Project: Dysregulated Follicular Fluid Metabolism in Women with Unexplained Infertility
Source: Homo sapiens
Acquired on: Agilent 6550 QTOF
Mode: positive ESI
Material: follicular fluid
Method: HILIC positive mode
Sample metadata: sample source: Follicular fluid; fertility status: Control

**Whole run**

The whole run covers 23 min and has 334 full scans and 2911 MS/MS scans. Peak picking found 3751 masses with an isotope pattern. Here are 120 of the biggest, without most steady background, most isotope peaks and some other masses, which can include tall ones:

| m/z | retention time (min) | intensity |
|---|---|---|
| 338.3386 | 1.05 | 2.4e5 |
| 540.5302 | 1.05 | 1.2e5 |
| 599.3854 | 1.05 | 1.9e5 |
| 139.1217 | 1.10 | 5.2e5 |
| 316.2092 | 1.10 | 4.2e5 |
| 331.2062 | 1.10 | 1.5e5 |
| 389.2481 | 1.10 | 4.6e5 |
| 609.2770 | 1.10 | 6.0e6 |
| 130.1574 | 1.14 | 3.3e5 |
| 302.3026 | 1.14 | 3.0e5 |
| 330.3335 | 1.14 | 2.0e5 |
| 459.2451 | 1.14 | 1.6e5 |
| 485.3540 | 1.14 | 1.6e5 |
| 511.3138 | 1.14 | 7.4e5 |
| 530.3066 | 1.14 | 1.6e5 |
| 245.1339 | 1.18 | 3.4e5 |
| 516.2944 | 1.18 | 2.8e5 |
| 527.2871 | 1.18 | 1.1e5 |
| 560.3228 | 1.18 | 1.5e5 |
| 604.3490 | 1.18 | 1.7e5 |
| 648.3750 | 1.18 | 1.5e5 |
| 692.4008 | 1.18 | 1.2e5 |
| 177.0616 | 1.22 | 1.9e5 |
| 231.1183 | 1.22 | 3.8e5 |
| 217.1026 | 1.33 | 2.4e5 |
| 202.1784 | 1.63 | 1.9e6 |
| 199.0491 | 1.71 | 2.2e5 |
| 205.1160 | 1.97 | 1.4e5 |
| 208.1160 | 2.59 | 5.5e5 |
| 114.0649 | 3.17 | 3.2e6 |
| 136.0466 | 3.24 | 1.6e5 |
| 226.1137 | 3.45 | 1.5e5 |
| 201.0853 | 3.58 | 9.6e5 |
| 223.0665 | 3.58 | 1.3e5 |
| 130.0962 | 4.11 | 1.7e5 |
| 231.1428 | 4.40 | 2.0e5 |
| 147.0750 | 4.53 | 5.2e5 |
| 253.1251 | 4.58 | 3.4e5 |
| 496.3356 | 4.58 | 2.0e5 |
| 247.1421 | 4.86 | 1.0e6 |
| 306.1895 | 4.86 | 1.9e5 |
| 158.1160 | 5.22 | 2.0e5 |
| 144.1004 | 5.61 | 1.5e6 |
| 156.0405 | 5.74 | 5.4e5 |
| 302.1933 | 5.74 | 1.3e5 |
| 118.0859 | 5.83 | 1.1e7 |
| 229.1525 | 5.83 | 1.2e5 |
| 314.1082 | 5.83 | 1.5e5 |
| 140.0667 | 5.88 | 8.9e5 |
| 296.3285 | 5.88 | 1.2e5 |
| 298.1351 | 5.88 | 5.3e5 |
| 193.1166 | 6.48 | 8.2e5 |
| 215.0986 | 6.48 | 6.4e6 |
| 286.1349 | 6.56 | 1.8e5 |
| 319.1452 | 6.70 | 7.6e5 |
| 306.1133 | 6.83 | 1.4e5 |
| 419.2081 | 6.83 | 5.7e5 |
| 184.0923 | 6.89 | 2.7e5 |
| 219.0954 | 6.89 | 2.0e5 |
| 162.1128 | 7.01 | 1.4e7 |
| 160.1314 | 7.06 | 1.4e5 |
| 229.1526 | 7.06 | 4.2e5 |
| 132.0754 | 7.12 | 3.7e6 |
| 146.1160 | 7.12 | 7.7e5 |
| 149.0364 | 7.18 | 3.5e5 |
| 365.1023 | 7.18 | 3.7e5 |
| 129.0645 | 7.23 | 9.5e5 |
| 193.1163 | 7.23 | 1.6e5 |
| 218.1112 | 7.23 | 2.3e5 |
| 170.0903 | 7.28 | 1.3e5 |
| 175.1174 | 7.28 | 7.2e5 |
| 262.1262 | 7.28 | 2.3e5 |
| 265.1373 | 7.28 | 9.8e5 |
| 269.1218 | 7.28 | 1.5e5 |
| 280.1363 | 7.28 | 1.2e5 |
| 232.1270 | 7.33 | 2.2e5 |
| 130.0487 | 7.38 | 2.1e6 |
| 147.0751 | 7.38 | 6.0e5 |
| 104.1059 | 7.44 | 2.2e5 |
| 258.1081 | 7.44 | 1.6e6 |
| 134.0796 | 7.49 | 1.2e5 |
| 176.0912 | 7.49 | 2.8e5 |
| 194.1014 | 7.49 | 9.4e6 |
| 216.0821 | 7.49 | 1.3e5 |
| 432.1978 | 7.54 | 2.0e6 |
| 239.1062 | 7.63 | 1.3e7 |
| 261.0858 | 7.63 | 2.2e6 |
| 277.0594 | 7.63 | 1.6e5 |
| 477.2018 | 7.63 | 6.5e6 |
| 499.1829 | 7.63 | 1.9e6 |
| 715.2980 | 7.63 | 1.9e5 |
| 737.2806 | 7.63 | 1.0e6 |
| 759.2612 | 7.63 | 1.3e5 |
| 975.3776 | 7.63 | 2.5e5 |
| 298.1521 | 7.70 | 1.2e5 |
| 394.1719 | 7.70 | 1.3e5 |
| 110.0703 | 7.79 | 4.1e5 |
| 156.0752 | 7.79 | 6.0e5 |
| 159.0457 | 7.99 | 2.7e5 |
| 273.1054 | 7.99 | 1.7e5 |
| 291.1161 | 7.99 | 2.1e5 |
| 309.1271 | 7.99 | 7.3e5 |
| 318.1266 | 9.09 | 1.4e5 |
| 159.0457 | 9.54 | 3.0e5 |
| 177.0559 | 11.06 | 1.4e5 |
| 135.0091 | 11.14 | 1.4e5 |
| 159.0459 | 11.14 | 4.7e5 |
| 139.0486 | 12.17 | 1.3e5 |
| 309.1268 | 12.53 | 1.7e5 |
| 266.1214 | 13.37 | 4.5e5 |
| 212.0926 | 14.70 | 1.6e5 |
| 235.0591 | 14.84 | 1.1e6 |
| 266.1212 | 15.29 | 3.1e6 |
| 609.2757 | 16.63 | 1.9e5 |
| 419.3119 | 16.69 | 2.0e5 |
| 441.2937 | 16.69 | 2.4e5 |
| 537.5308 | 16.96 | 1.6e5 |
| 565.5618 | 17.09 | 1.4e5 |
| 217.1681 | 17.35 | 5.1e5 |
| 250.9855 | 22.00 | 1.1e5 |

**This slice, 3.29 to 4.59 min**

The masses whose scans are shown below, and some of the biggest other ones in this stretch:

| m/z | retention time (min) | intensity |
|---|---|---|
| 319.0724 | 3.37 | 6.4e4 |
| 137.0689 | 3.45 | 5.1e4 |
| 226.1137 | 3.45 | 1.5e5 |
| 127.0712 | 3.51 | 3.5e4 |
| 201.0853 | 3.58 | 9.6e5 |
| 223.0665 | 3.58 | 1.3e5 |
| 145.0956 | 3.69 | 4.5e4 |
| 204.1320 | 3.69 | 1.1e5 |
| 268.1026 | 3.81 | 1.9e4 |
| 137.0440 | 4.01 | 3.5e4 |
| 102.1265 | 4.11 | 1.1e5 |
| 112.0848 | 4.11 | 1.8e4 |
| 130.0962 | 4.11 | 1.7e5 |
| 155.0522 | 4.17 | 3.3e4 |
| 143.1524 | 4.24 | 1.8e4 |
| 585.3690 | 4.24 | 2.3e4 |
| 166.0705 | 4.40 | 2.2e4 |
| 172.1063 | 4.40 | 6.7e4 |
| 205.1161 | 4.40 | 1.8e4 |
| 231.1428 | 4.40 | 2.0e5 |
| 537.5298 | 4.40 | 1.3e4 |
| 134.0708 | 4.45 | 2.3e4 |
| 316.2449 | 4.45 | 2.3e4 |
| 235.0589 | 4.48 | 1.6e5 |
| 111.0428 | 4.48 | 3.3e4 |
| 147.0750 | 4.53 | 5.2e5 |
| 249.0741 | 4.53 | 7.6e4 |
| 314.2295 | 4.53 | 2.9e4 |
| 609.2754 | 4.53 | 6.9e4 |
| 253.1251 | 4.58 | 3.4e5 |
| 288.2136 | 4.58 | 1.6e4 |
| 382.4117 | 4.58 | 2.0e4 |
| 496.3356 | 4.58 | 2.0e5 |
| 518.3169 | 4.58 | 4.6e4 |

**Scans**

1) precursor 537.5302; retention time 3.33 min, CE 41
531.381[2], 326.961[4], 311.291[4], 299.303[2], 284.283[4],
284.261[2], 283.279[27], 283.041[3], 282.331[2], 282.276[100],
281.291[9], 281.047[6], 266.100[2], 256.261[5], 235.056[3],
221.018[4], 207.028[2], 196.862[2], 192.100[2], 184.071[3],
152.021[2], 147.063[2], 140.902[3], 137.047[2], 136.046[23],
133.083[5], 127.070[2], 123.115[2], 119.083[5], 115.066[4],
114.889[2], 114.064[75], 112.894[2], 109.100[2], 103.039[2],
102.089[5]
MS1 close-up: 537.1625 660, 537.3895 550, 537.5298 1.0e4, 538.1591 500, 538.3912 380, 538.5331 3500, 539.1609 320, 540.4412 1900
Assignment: Ion C34H69N2O2+, likely [M+H]+ of C34H68N2O2; structure open. Much of the strong signal is not assigned to this ion.

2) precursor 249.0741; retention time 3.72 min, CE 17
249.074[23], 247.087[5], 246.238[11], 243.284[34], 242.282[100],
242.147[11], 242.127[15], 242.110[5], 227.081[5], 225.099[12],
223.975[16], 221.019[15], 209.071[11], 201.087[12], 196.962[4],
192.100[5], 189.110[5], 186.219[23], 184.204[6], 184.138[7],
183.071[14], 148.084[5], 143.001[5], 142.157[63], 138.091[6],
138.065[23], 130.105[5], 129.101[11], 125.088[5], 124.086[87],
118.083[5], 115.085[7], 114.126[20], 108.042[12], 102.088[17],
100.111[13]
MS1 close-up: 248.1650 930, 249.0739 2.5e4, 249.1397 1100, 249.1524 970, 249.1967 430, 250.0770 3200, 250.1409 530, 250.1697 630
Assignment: By mass alone: 138.065 C6H8N3O+, 124.086 C6H10N3+, 100.111 C6H14N+.

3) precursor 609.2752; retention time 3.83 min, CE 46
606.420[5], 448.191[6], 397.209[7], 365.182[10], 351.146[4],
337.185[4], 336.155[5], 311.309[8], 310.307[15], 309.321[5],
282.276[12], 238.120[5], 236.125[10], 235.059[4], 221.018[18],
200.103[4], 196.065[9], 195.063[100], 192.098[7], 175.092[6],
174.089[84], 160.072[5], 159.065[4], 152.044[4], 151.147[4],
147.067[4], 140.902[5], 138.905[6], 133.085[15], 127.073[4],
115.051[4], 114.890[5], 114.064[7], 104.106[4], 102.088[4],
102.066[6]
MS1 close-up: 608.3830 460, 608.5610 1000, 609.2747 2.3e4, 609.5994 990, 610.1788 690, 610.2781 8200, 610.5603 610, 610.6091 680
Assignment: C33H40N2O9, [M+H]+: Reserpine or an isomer (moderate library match). COC(=O)C1C2CC3c4[nH]c5cc(OC)ccc5c4CCN3CC2CC(OC(=O)c2cc(OC)c(OC)c(OC)c2)C1OC. Class: Alkaloids and derivatives / Yohimbine alkaloids.
Peaks: 448.191 = C23H30NO8+; 397.209 = C23H29N2O4+; 365.182 = C22H25N2O3+; 336.155 = C21H22NO3+; 238.120 = C16H16NO+; 236.125 = C13H18NO3+; 195.063 = C10H11O4+; 174.089 = C11H12NO+; 159.065 = C7H11O4+

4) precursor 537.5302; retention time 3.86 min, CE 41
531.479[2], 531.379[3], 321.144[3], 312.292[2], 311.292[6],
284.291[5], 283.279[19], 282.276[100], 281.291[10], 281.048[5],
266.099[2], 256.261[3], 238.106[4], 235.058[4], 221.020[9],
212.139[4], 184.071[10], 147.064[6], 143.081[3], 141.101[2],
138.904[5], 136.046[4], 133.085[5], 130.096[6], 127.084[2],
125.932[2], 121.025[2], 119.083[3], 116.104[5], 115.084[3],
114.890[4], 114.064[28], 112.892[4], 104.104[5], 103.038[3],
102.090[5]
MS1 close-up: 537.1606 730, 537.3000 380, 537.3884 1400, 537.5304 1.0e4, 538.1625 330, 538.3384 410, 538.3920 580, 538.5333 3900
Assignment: Ion C34H69N2O2+, likely [M+H]+ of C34H68N2O2; structure open. A better scan would help confirm this.
Structure candidates for C34H68N2O2 [M+H]+, most likely first: 0.25 N-[2-(hexadecanoylamino)ethyl]hexadecanamide, CCCCCCCCCCCCCCCC(=O)NCCNC(=O)CCCCCCCCCCCCCCC; 0.75 none of these
Peaks: 311.292 = C20H39O2+; 282.276 = C18H36NO+; 281.291 = C18H37N2+; 102.090 = C5H12NO+

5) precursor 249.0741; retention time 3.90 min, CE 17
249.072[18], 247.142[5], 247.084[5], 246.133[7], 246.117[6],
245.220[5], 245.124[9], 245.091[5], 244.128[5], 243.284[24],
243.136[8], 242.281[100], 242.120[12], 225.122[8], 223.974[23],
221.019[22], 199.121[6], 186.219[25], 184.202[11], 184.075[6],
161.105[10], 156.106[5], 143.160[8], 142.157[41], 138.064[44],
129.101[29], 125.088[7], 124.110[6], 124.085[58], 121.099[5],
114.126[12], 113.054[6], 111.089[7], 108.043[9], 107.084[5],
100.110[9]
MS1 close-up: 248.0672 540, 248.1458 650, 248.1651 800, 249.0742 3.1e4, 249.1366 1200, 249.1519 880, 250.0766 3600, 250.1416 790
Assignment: By mass alone: 124.085 C6H10N3+.

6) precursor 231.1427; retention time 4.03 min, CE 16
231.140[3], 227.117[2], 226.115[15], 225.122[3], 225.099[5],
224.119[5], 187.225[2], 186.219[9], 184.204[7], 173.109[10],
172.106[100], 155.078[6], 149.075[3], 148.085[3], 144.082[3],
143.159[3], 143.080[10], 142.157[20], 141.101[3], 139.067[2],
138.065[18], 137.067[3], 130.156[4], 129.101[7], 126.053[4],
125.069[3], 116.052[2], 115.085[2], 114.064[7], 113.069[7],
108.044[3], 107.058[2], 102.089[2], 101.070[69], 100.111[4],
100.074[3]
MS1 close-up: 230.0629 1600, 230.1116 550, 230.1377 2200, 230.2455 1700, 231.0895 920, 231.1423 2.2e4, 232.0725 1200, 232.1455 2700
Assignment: By mass alone: 143.080 C6H11N2O2+, 114.064 C4H8N3O+, 101.070 C4H9N2O+. Tentative formulas, best first: C9H19N4O3+, score 0.26.

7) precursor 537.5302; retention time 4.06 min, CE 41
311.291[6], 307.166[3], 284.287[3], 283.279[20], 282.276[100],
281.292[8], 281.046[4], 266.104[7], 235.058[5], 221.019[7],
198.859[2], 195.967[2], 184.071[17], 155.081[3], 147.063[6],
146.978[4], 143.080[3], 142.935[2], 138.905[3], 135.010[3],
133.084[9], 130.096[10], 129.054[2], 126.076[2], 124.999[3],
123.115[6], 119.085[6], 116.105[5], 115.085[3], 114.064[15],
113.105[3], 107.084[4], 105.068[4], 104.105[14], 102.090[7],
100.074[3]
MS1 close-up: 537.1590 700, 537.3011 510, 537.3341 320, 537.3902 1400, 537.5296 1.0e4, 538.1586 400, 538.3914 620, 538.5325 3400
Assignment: Ion C34H69N2O2+, likely [M+H]+ of C34H68N2O2; structure open. A better scan would help confirm this.
Structure candidates for C34H68N2O2 [M+H]+, most likely first: 0.25 N-[2-(hexadecanoylamino)ethyl]hexadecanamide, CCCCCCCCCCCCCCCC(=O)NCCNC(=O)CCCCCCCCCCCCCCC; 0.75 none of these
Peaks: 311.291 = C20H39O2+; 282.276 = C18H36NO+; 281.292 = C18H37N2+; 123.115 = C9H15+; 119.085 = C9H11+; 107.084 = C8H11+; 104.105 = C5H14NO+; 102.090 = C5H12NO+

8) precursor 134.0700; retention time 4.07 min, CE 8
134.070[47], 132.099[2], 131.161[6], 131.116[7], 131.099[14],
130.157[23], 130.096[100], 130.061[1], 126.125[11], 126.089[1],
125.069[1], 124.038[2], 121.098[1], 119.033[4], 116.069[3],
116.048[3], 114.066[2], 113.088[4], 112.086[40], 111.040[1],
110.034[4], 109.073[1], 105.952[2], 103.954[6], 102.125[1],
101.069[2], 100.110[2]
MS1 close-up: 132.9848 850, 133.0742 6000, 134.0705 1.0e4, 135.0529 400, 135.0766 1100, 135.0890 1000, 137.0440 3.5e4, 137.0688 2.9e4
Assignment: No annotation.

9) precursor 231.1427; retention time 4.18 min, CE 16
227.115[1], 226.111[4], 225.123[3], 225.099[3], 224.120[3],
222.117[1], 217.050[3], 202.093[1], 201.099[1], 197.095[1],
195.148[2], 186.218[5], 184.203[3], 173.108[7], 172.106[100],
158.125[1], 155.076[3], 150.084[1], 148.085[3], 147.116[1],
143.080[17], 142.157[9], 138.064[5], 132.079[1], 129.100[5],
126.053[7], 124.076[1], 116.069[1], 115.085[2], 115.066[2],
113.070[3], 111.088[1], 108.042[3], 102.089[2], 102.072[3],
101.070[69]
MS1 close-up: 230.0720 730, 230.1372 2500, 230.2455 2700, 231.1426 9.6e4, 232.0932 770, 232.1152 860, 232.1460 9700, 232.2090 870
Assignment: By mass alone: 172.106 C7H14N3O2+, 143.080 C6H11N2O2+, 101.070 C4H9N2O+. Tentative formulas, best first: C9H19N4O3+, score 0.26.

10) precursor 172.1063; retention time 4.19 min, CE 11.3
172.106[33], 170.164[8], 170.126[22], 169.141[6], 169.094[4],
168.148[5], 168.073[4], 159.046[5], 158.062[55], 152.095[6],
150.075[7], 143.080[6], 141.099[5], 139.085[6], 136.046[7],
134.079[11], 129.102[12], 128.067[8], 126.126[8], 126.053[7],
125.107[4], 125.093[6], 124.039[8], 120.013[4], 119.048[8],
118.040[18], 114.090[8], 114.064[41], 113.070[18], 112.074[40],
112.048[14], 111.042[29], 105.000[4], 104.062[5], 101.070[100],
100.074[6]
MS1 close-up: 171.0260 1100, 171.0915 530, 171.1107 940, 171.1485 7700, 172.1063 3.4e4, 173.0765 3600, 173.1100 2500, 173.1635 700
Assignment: By mass alone: 143.080 C6H11N2O2+, 129.102 C6H13N2O+, 113.070 C5H9N2O+, 101.070 C4H9N2O+.

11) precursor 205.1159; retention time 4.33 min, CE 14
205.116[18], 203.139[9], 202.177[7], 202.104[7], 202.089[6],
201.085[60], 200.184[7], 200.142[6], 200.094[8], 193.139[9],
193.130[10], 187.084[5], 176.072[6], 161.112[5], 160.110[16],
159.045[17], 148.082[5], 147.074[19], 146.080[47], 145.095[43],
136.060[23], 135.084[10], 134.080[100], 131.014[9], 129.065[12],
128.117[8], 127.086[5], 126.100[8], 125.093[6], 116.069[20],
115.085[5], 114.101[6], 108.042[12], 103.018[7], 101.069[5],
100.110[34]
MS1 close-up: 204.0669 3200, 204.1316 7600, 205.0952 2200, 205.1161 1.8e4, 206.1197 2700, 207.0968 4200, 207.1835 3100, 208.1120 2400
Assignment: Neutral losses: C2H4O2 to 145.095. By mass alone: 146.080 C6H12NO3+, 145.095 C6H13N2O2+, 134.080 C5H12NO3+, 129.065 C5H9N2O2+, 128.117 C6H14N3+, 116.069 C5H10NO2+, 115.085 C5H11N2O+, 114.101 C5H12N3+, 101.069 C4H9N2O+, 100.110 C6H14N+.

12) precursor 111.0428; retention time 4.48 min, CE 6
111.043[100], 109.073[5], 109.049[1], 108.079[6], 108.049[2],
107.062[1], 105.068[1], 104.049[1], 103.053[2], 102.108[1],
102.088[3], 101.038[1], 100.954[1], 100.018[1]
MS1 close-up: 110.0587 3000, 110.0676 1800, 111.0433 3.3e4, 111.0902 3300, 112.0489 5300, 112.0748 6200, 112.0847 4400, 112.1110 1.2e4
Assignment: Tentative composition C6H7O2+. May be an in-source fragment.

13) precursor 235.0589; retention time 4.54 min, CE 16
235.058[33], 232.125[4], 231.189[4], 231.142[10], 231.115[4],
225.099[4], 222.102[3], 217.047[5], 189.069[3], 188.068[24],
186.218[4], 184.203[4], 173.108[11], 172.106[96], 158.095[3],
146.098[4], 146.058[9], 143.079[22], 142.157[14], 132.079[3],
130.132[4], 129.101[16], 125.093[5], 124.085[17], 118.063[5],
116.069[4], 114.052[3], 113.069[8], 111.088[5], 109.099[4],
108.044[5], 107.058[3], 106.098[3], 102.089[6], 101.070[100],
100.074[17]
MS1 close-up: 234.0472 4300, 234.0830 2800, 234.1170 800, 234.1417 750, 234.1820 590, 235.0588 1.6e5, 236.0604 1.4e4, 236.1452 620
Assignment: By mass alone: 143.079 C6H11N2O2+, 124.085 C6H10N3+, 113.069 C5H9N2O+, 101.070 C4H9N2O+.

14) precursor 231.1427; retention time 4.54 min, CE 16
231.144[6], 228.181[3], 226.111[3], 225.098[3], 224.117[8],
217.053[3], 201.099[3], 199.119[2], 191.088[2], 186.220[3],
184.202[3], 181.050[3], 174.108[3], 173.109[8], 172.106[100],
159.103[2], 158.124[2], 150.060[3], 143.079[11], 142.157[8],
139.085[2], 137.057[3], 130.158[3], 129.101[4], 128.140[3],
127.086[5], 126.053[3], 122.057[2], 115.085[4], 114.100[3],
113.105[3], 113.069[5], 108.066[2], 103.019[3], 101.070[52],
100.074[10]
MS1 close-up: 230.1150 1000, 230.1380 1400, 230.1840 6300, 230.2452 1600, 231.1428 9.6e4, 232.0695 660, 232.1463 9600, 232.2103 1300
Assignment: By mass alone: 172.106 C7H14N3O2+, 101.070 C4H9N2O+. Tentative formulas, best first: C9H19N4O3+, score 0.27.

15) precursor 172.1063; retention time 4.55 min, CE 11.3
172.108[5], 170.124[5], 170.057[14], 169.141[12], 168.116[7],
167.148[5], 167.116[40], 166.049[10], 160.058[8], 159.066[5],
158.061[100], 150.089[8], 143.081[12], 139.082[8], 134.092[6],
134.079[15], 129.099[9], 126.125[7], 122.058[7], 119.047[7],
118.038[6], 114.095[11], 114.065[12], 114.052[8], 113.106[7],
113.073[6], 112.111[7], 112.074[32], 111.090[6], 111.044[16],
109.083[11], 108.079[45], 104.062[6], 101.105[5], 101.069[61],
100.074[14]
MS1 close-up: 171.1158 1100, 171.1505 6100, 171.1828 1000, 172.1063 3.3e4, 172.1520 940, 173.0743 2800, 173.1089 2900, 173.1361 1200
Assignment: By mass alone: 114.065 C4H8N3O+, 113.106 C6H13N2+, 111.044 C6H7O2+, 108.079 C7H10N+, 101.069 C4H9N2O+.

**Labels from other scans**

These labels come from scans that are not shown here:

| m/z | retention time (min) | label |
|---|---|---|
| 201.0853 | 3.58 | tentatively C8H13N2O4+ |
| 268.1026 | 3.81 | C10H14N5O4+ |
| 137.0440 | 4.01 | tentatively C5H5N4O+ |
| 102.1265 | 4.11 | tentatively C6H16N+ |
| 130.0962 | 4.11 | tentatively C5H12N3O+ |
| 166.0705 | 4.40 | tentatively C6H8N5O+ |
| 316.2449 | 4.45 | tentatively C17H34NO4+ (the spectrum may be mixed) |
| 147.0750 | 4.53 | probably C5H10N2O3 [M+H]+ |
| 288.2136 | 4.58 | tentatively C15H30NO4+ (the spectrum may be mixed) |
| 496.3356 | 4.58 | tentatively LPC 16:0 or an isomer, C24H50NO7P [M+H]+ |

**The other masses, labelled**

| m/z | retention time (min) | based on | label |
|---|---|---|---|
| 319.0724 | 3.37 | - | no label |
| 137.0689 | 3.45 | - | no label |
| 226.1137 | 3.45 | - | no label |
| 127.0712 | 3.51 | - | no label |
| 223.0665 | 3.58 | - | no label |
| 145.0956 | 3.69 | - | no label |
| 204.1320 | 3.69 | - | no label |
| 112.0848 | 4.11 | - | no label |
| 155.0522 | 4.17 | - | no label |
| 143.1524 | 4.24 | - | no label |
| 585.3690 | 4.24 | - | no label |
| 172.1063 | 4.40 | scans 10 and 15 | no label |
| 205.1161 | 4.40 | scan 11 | no label |
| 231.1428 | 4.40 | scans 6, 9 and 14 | no label |
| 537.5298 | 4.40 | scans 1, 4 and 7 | probably C34H68N2O2 [M+H]+ (the spectrum may be mixed) |
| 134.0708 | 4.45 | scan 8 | no label |
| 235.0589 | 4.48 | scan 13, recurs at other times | no label (perhaps background, or a peak's tail) |
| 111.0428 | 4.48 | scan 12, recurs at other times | tentatively C6H7O2+ (perhaps background, or a peak's tail) |
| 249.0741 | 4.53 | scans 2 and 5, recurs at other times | no label (perhaps background, or a peak's tail) |
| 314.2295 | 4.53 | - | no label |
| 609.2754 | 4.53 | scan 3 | tentatively Reserpine or an isomer, C33H40N2O9 [M+H]+, often an added standard |
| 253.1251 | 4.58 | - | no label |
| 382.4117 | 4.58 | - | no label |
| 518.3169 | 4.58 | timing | probably [M+Na]+ of the molecule that gives 496.3356 (tentatively LPC 16:0 or an isomer) |

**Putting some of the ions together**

- At 4.58 min, 2 masses probably come from one molecule, tentatively LPC 16:0 or an isomer (C24H50NO7P): 496.3356 [M+H]+ and 518.3169 [M+Na]+.